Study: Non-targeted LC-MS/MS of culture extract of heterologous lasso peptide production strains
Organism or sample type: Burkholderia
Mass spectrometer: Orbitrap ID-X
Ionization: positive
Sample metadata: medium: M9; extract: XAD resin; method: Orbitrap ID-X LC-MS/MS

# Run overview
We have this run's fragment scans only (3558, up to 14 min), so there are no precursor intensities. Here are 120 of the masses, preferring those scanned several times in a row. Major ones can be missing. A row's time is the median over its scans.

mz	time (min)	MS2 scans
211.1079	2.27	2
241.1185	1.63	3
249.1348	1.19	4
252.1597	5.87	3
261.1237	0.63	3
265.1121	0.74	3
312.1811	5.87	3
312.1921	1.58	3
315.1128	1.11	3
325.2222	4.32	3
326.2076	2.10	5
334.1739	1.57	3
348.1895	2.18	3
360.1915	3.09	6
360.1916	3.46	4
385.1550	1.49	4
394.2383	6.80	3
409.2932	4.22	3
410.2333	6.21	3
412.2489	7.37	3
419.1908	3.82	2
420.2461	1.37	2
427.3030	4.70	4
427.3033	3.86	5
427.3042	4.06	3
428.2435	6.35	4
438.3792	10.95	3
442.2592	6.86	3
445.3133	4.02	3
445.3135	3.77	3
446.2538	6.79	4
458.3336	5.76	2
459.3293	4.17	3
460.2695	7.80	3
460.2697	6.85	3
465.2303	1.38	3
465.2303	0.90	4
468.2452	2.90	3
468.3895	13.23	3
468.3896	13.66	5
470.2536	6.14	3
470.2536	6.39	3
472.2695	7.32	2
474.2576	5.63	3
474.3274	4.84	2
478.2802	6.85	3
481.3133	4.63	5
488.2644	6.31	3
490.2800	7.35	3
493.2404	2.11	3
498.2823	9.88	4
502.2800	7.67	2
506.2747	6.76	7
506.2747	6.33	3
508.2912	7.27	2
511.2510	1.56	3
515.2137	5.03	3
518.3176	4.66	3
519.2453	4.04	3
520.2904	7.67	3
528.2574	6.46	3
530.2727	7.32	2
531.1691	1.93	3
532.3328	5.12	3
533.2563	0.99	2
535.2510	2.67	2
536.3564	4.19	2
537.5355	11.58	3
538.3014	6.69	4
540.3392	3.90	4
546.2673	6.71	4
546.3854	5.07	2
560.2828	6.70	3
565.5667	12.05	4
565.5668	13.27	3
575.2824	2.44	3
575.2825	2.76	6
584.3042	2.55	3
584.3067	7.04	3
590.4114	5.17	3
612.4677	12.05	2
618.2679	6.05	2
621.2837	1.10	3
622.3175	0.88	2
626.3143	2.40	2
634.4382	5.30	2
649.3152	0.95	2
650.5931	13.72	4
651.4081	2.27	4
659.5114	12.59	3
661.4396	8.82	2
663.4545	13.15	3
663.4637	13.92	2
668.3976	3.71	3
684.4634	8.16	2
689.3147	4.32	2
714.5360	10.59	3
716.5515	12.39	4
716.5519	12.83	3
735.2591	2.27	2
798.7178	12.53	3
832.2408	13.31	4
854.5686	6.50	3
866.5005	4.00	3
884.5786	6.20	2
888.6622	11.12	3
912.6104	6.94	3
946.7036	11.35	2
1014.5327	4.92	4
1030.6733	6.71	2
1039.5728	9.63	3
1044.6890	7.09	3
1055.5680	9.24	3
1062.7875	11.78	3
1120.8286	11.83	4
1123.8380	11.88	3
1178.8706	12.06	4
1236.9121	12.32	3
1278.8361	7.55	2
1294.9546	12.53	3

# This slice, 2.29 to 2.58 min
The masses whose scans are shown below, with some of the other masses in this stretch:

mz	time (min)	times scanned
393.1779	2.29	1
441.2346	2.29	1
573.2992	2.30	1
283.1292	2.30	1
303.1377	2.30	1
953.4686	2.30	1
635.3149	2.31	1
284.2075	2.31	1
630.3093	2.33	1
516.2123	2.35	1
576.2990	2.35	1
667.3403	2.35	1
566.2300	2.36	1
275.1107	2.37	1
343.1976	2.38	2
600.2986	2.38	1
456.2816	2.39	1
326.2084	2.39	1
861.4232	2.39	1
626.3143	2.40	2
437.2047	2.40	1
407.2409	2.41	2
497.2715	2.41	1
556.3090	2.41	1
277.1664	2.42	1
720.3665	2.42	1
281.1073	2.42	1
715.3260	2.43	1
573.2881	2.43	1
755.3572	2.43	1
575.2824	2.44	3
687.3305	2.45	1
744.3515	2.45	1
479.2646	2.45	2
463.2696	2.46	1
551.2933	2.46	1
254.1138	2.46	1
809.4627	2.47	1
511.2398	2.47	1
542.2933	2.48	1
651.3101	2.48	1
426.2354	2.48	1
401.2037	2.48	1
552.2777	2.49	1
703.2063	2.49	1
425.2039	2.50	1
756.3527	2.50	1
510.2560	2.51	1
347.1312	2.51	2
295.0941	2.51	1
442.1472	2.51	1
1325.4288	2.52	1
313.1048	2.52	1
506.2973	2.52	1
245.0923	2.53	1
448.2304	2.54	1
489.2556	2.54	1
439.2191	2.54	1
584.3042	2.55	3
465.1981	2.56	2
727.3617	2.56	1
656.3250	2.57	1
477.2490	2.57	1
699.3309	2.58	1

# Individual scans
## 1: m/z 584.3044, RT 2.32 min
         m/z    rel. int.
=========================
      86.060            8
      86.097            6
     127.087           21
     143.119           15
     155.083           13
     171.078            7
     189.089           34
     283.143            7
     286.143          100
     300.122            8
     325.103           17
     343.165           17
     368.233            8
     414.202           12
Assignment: Ion formula probably C25H42N7O9+. (p = 0.70).
Fragment ions: 86.060 C4H8NO+; 86.097 C5H12N+; 127.087 C6H11N2O+; 189.089 C8H9N6+; 283.143 C17H19N2O2+; 286.143 C17H20NO3+; 300.122 C17H18NO4+; 325.103 C14H17N2O7+; 343.165 C19H23N2O4+; 368.233 C22H30N3O2+; 414.202 C22H28N3O5+

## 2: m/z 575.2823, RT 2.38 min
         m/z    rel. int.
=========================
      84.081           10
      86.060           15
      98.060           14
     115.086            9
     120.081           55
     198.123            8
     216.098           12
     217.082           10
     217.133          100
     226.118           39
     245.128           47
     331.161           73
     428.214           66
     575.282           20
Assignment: [M+H]+ of C27H38N6O8; probably NC(=O)CCC(NC(=O)C1CCCN1C(=O)C1CCCN1C(=O)C(N)Cc1ccccc1)C(=O)NC(CO)C(=O)O or a near isomer. (p = 0.78).
Fragment ions: 84.081 C5H10N+; 86.060 C4H8NO+; 98.060 C5H8NO+; 115.086 C5H11N2O+; 120.081 C8H10N+; 198.123 C9H16N3O2+; 216.098 C8H14N3O4+; 217.082 C8H13N2O5+; 217.133 C13H17N2O+; 226.118 C10H16N3O3+; 245.128 C14H17N2O2+; 331.161 C13H23N4O6+; 428.214 C18H30N5O7+; 575.282 precursor

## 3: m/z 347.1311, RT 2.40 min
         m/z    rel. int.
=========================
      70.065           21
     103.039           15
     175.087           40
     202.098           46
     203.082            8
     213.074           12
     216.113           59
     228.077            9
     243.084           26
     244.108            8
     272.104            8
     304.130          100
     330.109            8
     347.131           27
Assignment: Fragments with one fitting formula: 103.039 C4H7O3+, 70.065 C4H8N+. Possible markers: 70.065 (proline immonium).

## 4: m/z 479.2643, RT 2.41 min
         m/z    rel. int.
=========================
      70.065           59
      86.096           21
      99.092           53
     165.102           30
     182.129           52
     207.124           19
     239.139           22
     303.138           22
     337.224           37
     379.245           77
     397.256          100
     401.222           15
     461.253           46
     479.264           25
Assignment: Losses from the precursor: H2O to 461.253. Fragments with one fitting formula: 165.102 C9H13N2O+, 99.092 C5H11N2+, 86.096 C5H12N+, 70.065 C4H8N+. Possible markers: 86.096 (leucine or isoleucine immonium), 70.065 (proline immonium).

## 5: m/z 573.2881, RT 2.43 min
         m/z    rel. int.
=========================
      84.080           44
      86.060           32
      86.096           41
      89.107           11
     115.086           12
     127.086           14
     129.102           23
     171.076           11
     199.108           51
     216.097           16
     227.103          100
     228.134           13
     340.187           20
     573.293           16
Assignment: Ion C24H41N6O10+, likely [M+H]+ of C24H40N6O10; structure open. (p = 0.96).
Fragment ions: 84.080 C5H10N+; 86.060 C4H8NO+; 86.096 C5H12N+; 89.107 C4H13N2+; 115.086 C5H11N2O+; 127.086 C6H11N2O+; 129.102 C6H13N2O+; 171.076 C7H11N2O3+; 199.108 C9H15N2O3+; 216.097 C8H14N3O4+; 227.103 C10H15N2O4+; 228.134 C10H18N3O3+; 340.187 C16H26N3O5+; 573.293 precursor

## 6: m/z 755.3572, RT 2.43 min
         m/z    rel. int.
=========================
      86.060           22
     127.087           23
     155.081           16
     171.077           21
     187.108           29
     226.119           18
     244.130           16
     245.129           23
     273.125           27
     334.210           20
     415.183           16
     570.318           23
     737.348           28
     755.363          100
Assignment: Fragments with one fitting formula: 171.077 C7H11N2O3+, 155.081 C7H11N2O2+, 127.087 C6H11N2O+, 86.060 C4H8NO+.

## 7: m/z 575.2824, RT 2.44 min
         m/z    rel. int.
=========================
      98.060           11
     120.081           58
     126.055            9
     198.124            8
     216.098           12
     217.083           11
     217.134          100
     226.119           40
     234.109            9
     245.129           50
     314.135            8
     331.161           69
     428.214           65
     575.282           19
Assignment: [M+H]+ of C27H38N6O8; probably NC(=O)CCC(NC(=O)C1CCCN1C(=O)C1CCCN1C(=O)C(N)Cc1ccccc1)C(=O)NC(CO)C(=O)O or a near isomer. (p = 0.78).
Fragment ions: 98.060 C5H8NO+; 120.081 C8H10N+; 126.055 C6H8NO2+; 198.124 C9H16N3O2+; 216.098 C8H14N3O4+; 217.134 C13H17N2O+; 226.119 C10H16N3O3+; 234.109 C8H16N3O5+; 245.129 C14H17N2O2+; 314.135 C13H20N3O6+; 331.161 C13H23N4O6+; 428.214 C18H30N5O7+; 575.282 precursor

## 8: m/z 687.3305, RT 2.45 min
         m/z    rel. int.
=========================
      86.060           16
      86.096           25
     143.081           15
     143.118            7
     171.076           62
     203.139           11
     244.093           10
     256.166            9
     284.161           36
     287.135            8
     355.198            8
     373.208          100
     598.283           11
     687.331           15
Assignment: Ion formula probably C28H47N8O12+. (p = 0.53).
Fragment ions: 86.060 C4H8NO+; 86.096 C5H12N+; 143.081 C6H11N2O2+; 143.118 C7H15N2O+; 171.076 C7H11N2O3+; 203.139 C9H19N2O3+; 256.166 C12H22N3O3+; 598.283 C25H40N7O10+; 687.331 precursor

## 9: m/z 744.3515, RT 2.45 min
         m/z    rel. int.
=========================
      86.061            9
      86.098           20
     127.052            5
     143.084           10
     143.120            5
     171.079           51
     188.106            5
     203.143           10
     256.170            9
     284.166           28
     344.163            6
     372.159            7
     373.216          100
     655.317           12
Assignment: Ion formula probably C30H50N9O13+. (p = 0.58).
Fragment ions: 171.079 C10H9N3+•; 188.106 C12H14NO+; 203.143 C14H19O+; 256.170 C17H22NO+; 655.317 C28H45N7O11+•

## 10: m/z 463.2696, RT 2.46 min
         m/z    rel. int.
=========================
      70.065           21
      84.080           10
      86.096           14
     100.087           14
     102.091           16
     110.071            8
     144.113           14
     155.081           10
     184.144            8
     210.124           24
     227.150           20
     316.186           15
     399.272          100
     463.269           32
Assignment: Fragments with one fitting formula: 155.081 C7H11N2O2+, 144.113 C6H14N3O+, 110.071 C5H8N3+, 102.091 C5H12NO+, 100.087 C4H10N3+, 86.096 C5H12N+, 84.080 C5H10N+, 70.065 C4H8N+. Possible markers: 70.065 (proline immonium).

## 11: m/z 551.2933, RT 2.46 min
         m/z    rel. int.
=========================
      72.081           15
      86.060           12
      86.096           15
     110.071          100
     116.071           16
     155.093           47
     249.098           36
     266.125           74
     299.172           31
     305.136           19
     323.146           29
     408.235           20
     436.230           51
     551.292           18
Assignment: Ion C24H39N8O7+, likely [M+H]+ of C24H38N8O7; structure open. (p = 0.99).
Candidates for C24H38N8O7 [M+H]+, with the chance of each: CCC(C)C(NC(=O)CNC(=O)C(CCC(N)=O)NC(=O)C(N)Cc1cnc[nH]1)C(=O)N1CCCC1C(=O)O (in silico), p=0.07; CC(C)CC(NC(=O)CNC(=O)C(CCC(N)=O)NC(=O)C(N)Cc1cnc[nH]1)C(=O)N1CCCC1C(=O)O (in silico), p=0.05; not listed, p=0.88
Fragment ions: 72.081 C4H10N+; 86.060 C4H8NO+; 86.096 C5H12N+; 110.071 C5H8N3+; 116.071 C5H10NO2+; 155.093 C6H11N4O+; 249.098 C11H13N4O3+; 266.125 C11H16N5O3+; 305.136 C13H17N6O3+; 323.146 C13H19N6O4+; 408.235 C18H30N7O4+; 436.230 C19H30N7O5+; 551.292 precursor

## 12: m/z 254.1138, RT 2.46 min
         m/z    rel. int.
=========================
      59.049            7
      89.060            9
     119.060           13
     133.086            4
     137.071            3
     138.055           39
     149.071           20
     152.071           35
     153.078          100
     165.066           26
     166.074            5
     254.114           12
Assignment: The ion is C11H16N3O4+. (p = 0.96).
Fragment ions: 59.049 C3H7O+; 89.060 C4H9O2+; 119.060 C7H7N2+; 138.055 C7H8NO2+; 149.071 C8H9N2O+; 152.071 C8H10NO2+; 153.078 C8H11NO2+•; 165.066 C8H9N2O2+; 254.114 precursor

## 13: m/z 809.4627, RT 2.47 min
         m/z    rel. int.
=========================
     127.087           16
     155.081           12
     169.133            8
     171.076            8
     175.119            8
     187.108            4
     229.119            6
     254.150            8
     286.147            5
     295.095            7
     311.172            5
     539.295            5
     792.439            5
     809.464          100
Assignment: Fragments with one fitting formula: 171.076 C7H11N2O3+, 169.133 C9H17N2O+, 155.081 C7H11N2O2+, 127.087 C6H11N2O+.

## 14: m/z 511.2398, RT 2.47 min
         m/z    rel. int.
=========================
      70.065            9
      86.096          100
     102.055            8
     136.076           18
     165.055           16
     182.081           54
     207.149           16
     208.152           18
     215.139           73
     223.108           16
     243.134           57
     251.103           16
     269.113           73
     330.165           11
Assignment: Ion C23H35N4O9+, likely [M+H]+ of C23H34N4O9; structure open. (p = 0.99). Likely class: Polypeptides.
Fragment ions: 70.065 C4H8N+; 86.096 C5H12N+; 102.055 C4H8NO2+; 136.076 C8H10NO+; 165.055 C9H9O3+; 182.081 C9H12NO3+; 207.149 C12H19N2O+; 215.139 C10H19N2O3+; 223.108 C11H15N2O3+; 243.134 C11H19N2O4+; 251.103 C12H15N2O4+; 269.113 C12H17N2O5+; 330.165 C14H24N3O6+

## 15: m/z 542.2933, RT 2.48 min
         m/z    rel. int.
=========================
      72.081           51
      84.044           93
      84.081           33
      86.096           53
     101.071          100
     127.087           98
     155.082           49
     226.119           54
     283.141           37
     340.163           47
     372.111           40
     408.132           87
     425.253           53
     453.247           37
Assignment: Ion C23H40N7O8+, likely [M+H]+ of C23H39N7O8; structure open. This scan alone may not settle the call. (p = 0.89).
Candidates for C23H39N7O8 [M+H]+, with the chance of each: CC(C)CC(NC(=O)CNC(=O)C(N)CCC(N)=O)C(=O)N1CCCC1C(=O)NC(CCC(N)=O)C(=O)O (in silico), p=0.08; CCC(C)C(NC(=O)CNC(=O)C(N)CCC(N)=O)C(=O)N1CCCC1C(=O)NC(CCC(N)=O)C(=O)O (in silico), p=0.03; not listed, p=0.89
Fragment ions: 72.081 C4H10N+; 84.044 C4H6NO+; 84.081 C5H10N+; 86.096 C5H12N+; 101.071 C4H9N2O+; 127.087 C6H11N2O+; 155.082 C7H11N2O2+; 226.119 C10H16N3O3+; 283.141 C14H21NO5+•; 340.163 C16H24N2O6+•

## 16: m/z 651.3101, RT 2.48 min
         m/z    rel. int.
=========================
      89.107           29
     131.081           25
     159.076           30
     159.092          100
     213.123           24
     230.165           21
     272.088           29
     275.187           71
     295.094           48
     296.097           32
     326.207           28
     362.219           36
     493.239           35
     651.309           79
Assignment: Ion formula probably C28H43N8O10+. (p = 0.56).
Fragment ions: 89.107 C4H13N2+; 131.081 C5H11N2O2+; 159.076 C6H11N2O3+; 159.092 C10H11N2+; 213.123 C10H17N2O3+; 230.165 C14H20N3+; 275.187 C15H23N4O+; 295.094 C14H11N6O2+; 296.097 C10H18NO9+; 326.207 C16H28N3O4+; 362.219 C18H28N5O3+; 493.239 C22H33N6O7+; 651.309 precursor

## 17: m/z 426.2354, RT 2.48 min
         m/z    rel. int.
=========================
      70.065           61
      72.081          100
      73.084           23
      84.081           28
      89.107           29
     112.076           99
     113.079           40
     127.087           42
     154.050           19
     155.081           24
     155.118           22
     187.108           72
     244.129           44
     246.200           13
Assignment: Ion C19H32N5O6+, likely [M+H]+ of C19H31N5O6; structure open. (p = 0.79).
Fragment ions: 70.065 C4H8N+; 72.081 C4H10N+; 84.081 C5H10N+; 89.107 C4H13N2+; 112.076 C6H10NO+; 127.087 C6H11N2O+; 154.050 C7H8NO3+; 155.081 C7H11N2O2+; 155.118 C8H15N2O+; 187.108 C8H15N2O3+; 244.129 C10H18N3O4+

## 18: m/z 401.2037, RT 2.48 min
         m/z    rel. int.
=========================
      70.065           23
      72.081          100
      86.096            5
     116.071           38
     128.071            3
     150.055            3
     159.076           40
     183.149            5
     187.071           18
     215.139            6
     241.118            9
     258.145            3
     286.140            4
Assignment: Ion C17H29N4O7+, likely [M+H]+ of C17H28N4O7; structure open. (p = 0.98).
Fragment ions: 70.065 C4H8N+; 72.081 C4H10N+; 86.096 C5H12N+; 116.071 C5H10NO2+; 159.076 C6H11N2O3+; 183.149 C10H19N2O+; 187.071 C7H11N2O4+; 215.139 C10H19N2O3+; 241.118 C11H17N2O4+; 286.140 C12H20N3O5+

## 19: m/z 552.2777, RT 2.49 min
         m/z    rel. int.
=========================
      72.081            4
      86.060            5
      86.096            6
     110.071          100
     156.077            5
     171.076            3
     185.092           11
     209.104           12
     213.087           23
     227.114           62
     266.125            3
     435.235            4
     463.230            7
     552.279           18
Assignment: Ion formula probably C24H38N7O8+. (p = 0.82).
Fragment ions: 86.060 C4H8NO+; 86.096 C5H12N+; 110.071 C5H8N3+; 156.077 C6H10N3O2+; 185.092 C8H13N2O3+; 209.104 C9H13N4O2+; 227.114 C9H15N4O3+; 463.230 C21H31N6O6+; 552.279 precursor

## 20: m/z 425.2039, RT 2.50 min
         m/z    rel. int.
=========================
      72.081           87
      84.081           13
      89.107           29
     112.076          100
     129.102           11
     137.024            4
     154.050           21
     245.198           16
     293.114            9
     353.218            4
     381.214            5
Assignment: Ion formula probably C19H29N4O7+. This ion alone may not settle the call. (p = 0.64).
Fragment ions: 72.081 C4H10N+; 84.081 C5H10N+; 89.107 C4H13N2+; 112.076 C6H10NO+; 129.102 C6H13N2O+; 137.024 C7H5O3+; 154.050 C7H8NO3+; 245.198 C11H25N4O2+; 293.114 C14H17N2O5+; 381.214 C18H29N4O5+

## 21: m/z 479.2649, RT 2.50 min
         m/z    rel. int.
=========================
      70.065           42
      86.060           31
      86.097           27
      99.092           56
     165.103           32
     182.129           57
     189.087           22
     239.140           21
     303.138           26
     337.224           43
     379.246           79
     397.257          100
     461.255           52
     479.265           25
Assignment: Losses from the precursor: H2O to 461.255. Fragments with one fitting formula: 165.103 C9H13N2O+, 99.092 C5H11N2+, 86.097 C5H12N+, 86.060 C4H8NO+, 70.065 C4H8N+. Possible markers: 86.097 (leucine or isoleucine immonium), 70.065 (proline immonium).

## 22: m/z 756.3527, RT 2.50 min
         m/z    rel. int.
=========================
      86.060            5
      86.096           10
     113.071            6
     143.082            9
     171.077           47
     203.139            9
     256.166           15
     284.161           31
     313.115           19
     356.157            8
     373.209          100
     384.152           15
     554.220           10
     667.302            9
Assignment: Fragments with one fitting formula: 171.077 C7H11N2O3+, 143.082 C6H11N2O2+, 113.071 C5H9N2O+, 86.096 C5H12N+, 86.060 C4H8NO+.

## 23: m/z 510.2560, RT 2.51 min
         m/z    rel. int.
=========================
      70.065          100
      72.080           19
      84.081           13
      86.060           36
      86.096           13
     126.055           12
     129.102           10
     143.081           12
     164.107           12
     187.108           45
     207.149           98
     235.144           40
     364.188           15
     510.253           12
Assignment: Fragments with one fitting formula: 164.107 C10H14NO+, 143.081 C6H11N2O2+, 129.102 C6H13N2O+, 126.055 C6H8NO2+, 86.096 C5H12N+, 86.060 C4H8NO+, 84.081 C5H10N+, 72.080 C4H10N+, 70.065 C4H8N+. Possible markers: 70.065 (proline immonium). Formula candidates: C23H36N5O8+, score 0.12.

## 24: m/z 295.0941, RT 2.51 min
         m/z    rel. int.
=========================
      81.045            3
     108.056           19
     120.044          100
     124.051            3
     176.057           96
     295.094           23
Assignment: The ion is C14H11N6O2+. (p = 0.97).
Fragment ions: 108.056 C5H6N3+; 120.044 C7H6NO+; 176.057 C7H6N5O+; 295.094 precursor

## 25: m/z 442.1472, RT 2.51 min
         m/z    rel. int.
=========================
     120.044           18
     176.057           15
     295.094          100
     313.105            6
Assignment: [M+H]+ of C19H19N7O6: folic acid, Nc1nc(=O)c2nc(CNc3ccc(C(=O)NC(CCC(=O)O)C(=O)O)cc3)cnc2[nH]1. (p = 0.98). Likely class: Carboxylic acids and derivatives.
Candidates for C19H19N7O6 [M+H]+, with the chance of each: folic acid, Nc1nc(=O)c2nc(CNc3ccc(C(=O)NC(CCC(=O)O)C(=O)O)cc3)cnc2[nH]1, p=0.98; not listed, p=0.02
Fragment ions: 120.044 C7H6NO+; 176.057 C7H6N5O+; 295.094 C14H11N6O2+; 313.105 C14H13N6O3+

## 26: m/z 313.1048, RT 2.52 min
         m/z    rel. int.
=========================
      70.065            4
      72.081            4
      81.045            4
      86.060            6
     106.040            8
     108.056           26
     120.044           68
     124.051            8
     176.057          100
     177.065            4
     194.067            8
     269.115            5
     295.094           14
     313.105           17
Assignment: Putatively Pteroic acid (C14H12N6O3, [M+H]+): Nc1nc(=O)c2nc(CNc3ccc(C(=O)O)cc3)cnc2[nH]1.
Fragment ions: 81.045 C4H5N2+; 106.040 C5H4N3+; 108.056 C5H6N3+; 120.044 C7H6NO+; 124.051 C5H6N3O+; 176.057 C7H6N5O+; 194.067 C7H8N5O2+; 269.115 C13H13N6O+; 295.094 C14H11N6O2+; 313.105 precursor

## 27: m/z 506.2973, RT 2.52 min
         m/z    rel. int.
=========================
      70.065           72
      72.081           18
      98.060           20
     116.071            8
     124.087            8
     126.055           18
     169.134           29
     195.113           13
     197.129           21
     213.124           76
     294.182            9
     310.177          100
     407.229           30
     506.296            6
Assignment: Ion C25H40N5O6+, likely [M+H]+ of C25H39N5O6; structure open. (p = 0.99).
Candidates for C25H39N5O6 [M+H]+, with the chance of each: CC(C)C(N)C(=O)N1CCCC1C(=O)N1CCCC1C(=O)N1CCCC1C(=O)N1CCCC1C(=O)O (in silico), p=0.20; CC(C)C(NC(=O)C1CCCN1)C(=O)N1CCCC1C(=O)N1CCCC1C(=O)N1CCCC1C(=O)O (in silico), p=0.03; not listed, p=0.77
Fragment ions: 70.065 C4H8N+; 72.081 C4H10N+; 98.060 C5H8NO+; 116.071 C5H10NO2+; 124.087 C6H10N3+; 126.055 C6H8NO2+; 169.134 C9H17N2O+; 195.113 C10H15N2O2+; 197.129 C10H17N2O2+; 213.124 C10H17N2O3+; 294.182 C15H24N3O3+; 310.177 C15H24N3O4+; 407.229 C20H31N4O5+; 506.296 precursor

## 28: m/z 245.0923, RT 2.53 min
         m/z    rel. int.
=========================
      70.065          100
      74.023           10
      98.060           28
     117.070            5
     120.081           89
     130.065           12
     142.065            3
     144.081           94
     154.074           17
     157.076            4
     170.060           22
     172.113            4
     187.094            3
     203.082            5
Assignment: The ion is C13H13N2O3+. (p = 0.96).
Candidates for C13H12N2O3 [M+H]+, with the chance of each: 2-[2-(1H-indol-3-yl)-4-oxoazetidin-1-yl]acetic acid, O=C(O)CN1C(=O)CC1c1c[nH]c2ccccc12, p=0.11; not listed, p=0.89
Fragment ions: 70.065 C4H8N+; 74.023 C2H4NO2+; 98.060 C5H8NO+; 117.070 C9H9+; 120.081 C8H10N+; 130.065 C9H8N+; 144.081 C10H10N+; 154.074 C7H10N2O2+•; 170.060 C11H8NO+; 203.082 C11H11N2O2+

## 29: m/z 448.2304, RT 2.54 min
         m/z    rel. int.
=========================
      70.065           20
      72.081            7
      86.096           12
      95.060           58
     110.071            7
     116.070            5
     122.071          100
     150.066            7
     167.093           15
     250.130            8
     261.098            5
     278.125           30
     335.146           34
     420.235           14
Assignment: Losses from the precursor: CO to 420.235. Fragments with one fitting formula: 167.093 C7H11N4O+, 122.071 C6H8N3+, 116.070 C5H10NO2+, 110.071 C5H8N3+, 95.060 C5H7N2+, 86.096 C5H12N+, 72.081 C4H10N+, 70.065 C4H8N+. Possible markers: 70.065 (proline immonium). Formula candidates: C20H30N7O5+, score 0.09.

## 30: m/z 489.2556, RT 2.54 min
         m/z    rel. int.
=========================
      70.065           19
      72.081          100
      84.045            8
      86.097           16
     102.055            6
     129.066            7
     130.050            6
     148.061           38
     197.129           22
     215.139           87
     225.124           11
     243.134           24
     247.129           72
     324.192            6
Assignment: Ion C21H37N4O9+, likely [M+H]+ of C21H36N4O9; structure open. (p = 1.00).
Candidates for C21H36N4O9 [M+H]+, with the chance of each: CC(C)CC(NC(=O)C(N)CCC(=O)O)C(=O)NC(C(=O)NC(CCC(=O)O)C(=O)O)C(C)C (in silico), p=0.06; CCC(C)C(NC(=O)C(N)CCC(=O)O)C(=O)NC(C(=O)NC(CCC(=O)O)C(=O)O)C(C)C (in silico), p=0.04; not listed, p=0.90
Fragment ions: 70.065 C4H8N+; 72.081 C4H10N+; 84.045 C4H6NO+; 86.097 C5H12N+; 102.055 C4H8NO2+; 129.066 C5H9N2O2+; 130.050 C5H8NO3+; 148.061 C5H10NO4+; 197.129 C10H17N2O2+; 215.139 C10H19N2O3+; 225.124 C11H17N2O3+; 243.134 C11H19N2O4+; 247.129 C10H19N2O5+; 324.192 C16H26N3O4+

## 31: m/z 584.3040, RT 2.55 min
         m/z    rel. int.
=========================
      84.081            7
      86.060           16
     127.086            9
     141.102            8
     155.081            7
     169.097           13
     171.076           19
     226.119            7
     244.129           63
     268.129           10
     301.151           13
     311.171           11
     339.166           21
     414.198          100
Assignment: Ion formula probably C25H42N7O9+. (p = 0.64).
Fragment ions: 84.081 C5H10N+; 86.060 C4H8NO+; 127.086 C6H11N2O+; 141.102 C7H13N2O+; 155.081 C7H11N2O2+; 169.097 C8H13N2O2+; 171.076 C7H11N2O3+; 226.119 C10H16N3O3+; 244.129 C10H18N3O4+; 301.151 C12H21N4O5+; 311.171 C14H23N4O4+; 339.166 C15H23N4O5+; 414.198 C17H28N5O7+

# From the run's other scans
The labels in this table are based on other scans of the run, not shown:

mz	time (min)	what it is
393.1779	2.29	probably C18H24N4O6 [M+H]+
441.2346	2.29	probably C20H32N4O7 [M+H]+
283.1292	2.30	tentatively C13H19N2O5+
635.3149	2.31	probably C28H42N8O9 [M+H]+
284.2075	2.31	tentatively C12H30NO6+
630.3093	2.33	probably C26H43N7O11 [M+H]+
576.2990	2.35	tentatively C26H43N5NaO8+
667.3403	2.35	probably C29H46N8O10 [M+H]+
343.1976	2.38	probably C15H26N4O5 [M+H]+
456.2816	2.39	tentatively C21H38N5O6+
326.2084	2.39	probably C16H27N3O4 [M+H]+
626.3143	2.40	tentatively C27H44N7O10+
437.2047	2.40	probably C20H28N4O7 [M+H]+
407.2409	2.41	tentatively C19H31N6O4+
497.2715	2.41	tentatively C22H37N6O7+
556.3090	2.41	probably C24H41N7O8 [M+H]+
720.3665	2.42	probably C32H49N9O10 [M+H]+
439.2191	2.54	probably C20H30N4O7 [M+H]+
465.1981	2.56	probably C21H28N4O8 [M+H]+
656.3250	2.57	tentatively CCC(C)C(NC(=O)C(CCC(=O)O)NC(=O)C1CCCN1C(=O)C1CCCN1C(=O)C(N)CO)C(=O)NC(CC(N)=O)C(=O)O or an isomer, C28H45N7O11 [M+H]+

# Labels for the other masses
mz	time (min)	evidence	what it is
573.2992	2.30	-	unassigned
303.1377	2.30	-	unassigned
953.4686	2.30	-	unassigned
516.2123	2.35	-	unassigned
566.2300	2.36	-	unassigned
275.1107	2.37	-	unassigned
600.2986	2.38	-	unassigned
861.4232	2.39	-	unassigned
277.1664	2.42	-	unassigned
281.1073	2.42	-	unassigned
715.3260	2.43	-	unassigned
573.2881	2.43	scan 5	probably C24H40N6O10 [M+H]+
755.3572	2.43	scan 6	unassigned
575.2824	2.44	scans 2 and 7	likely NC(=O)CCC(NC(=O)C1CCCN1C(=O)C1CCCN1C(=O)C(N)Cc1ccccc1)C(=O)NC(CO)C(=O)O or an isomer, C27H38N6O8 [M+H]+
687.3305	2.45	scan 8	tentatively C28H47N8O12+
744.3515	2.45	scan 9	tentatively C30H50N9O13+
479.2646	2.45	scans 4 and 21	unassigned
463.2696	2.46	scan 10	unassigned
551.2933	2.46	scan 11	probably C24H38N8O7 [M+H]+
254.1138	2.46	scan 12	C11H16N3O4+
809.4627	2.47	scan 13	unassigned
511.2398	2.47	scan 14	probably C23H34N4O9 [M+H]+
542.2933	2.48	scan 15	probably C23H39N7O8 [M+H]+
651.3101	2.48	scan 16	tentatively C28H43N8O10+
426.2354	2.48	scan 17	probably C19H31N5O6 [M+H]+
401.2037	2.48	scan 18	probably C17H28N4O7 [M+H]+
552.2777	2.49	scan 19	tentatively C24H38N7O8+
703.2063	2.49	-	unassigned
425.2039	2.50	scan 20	tentatively C19H29N4O7+
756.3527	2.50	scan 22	unassigned
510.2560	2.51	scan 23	unassigned
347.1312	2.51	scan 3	unassigned
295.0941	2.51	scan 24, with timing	probably [M+H-H2O]+ of the molecule that gives 313.1048 (putatively Pteroic acid)
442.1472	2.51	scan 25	folic acid, C19H19N7O6 [M+H]+
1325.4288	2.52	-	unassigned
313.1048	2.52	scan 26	putatively Pteroic acid, C14H12N6O3 [M+H]+
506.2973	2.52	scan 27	probably C25H39N5O6 [M+H]+
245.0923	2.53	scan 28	C13H13N2O3+
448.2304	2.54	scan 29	unassigned
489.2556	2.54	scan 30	probably C21H36N4O9 [M+H]+
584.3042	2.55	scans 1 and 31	tentatively C25H42N7O9+
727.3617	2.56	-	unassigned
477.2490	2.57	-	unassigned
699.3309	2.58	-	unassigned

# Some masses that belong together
- At 2.52 min, 2 masses probably come from one molecule, putatively Pteroic acid (C14H12N6O3): 313.1048 [M+H]+ and 295.0941 [M+H-H2O]+.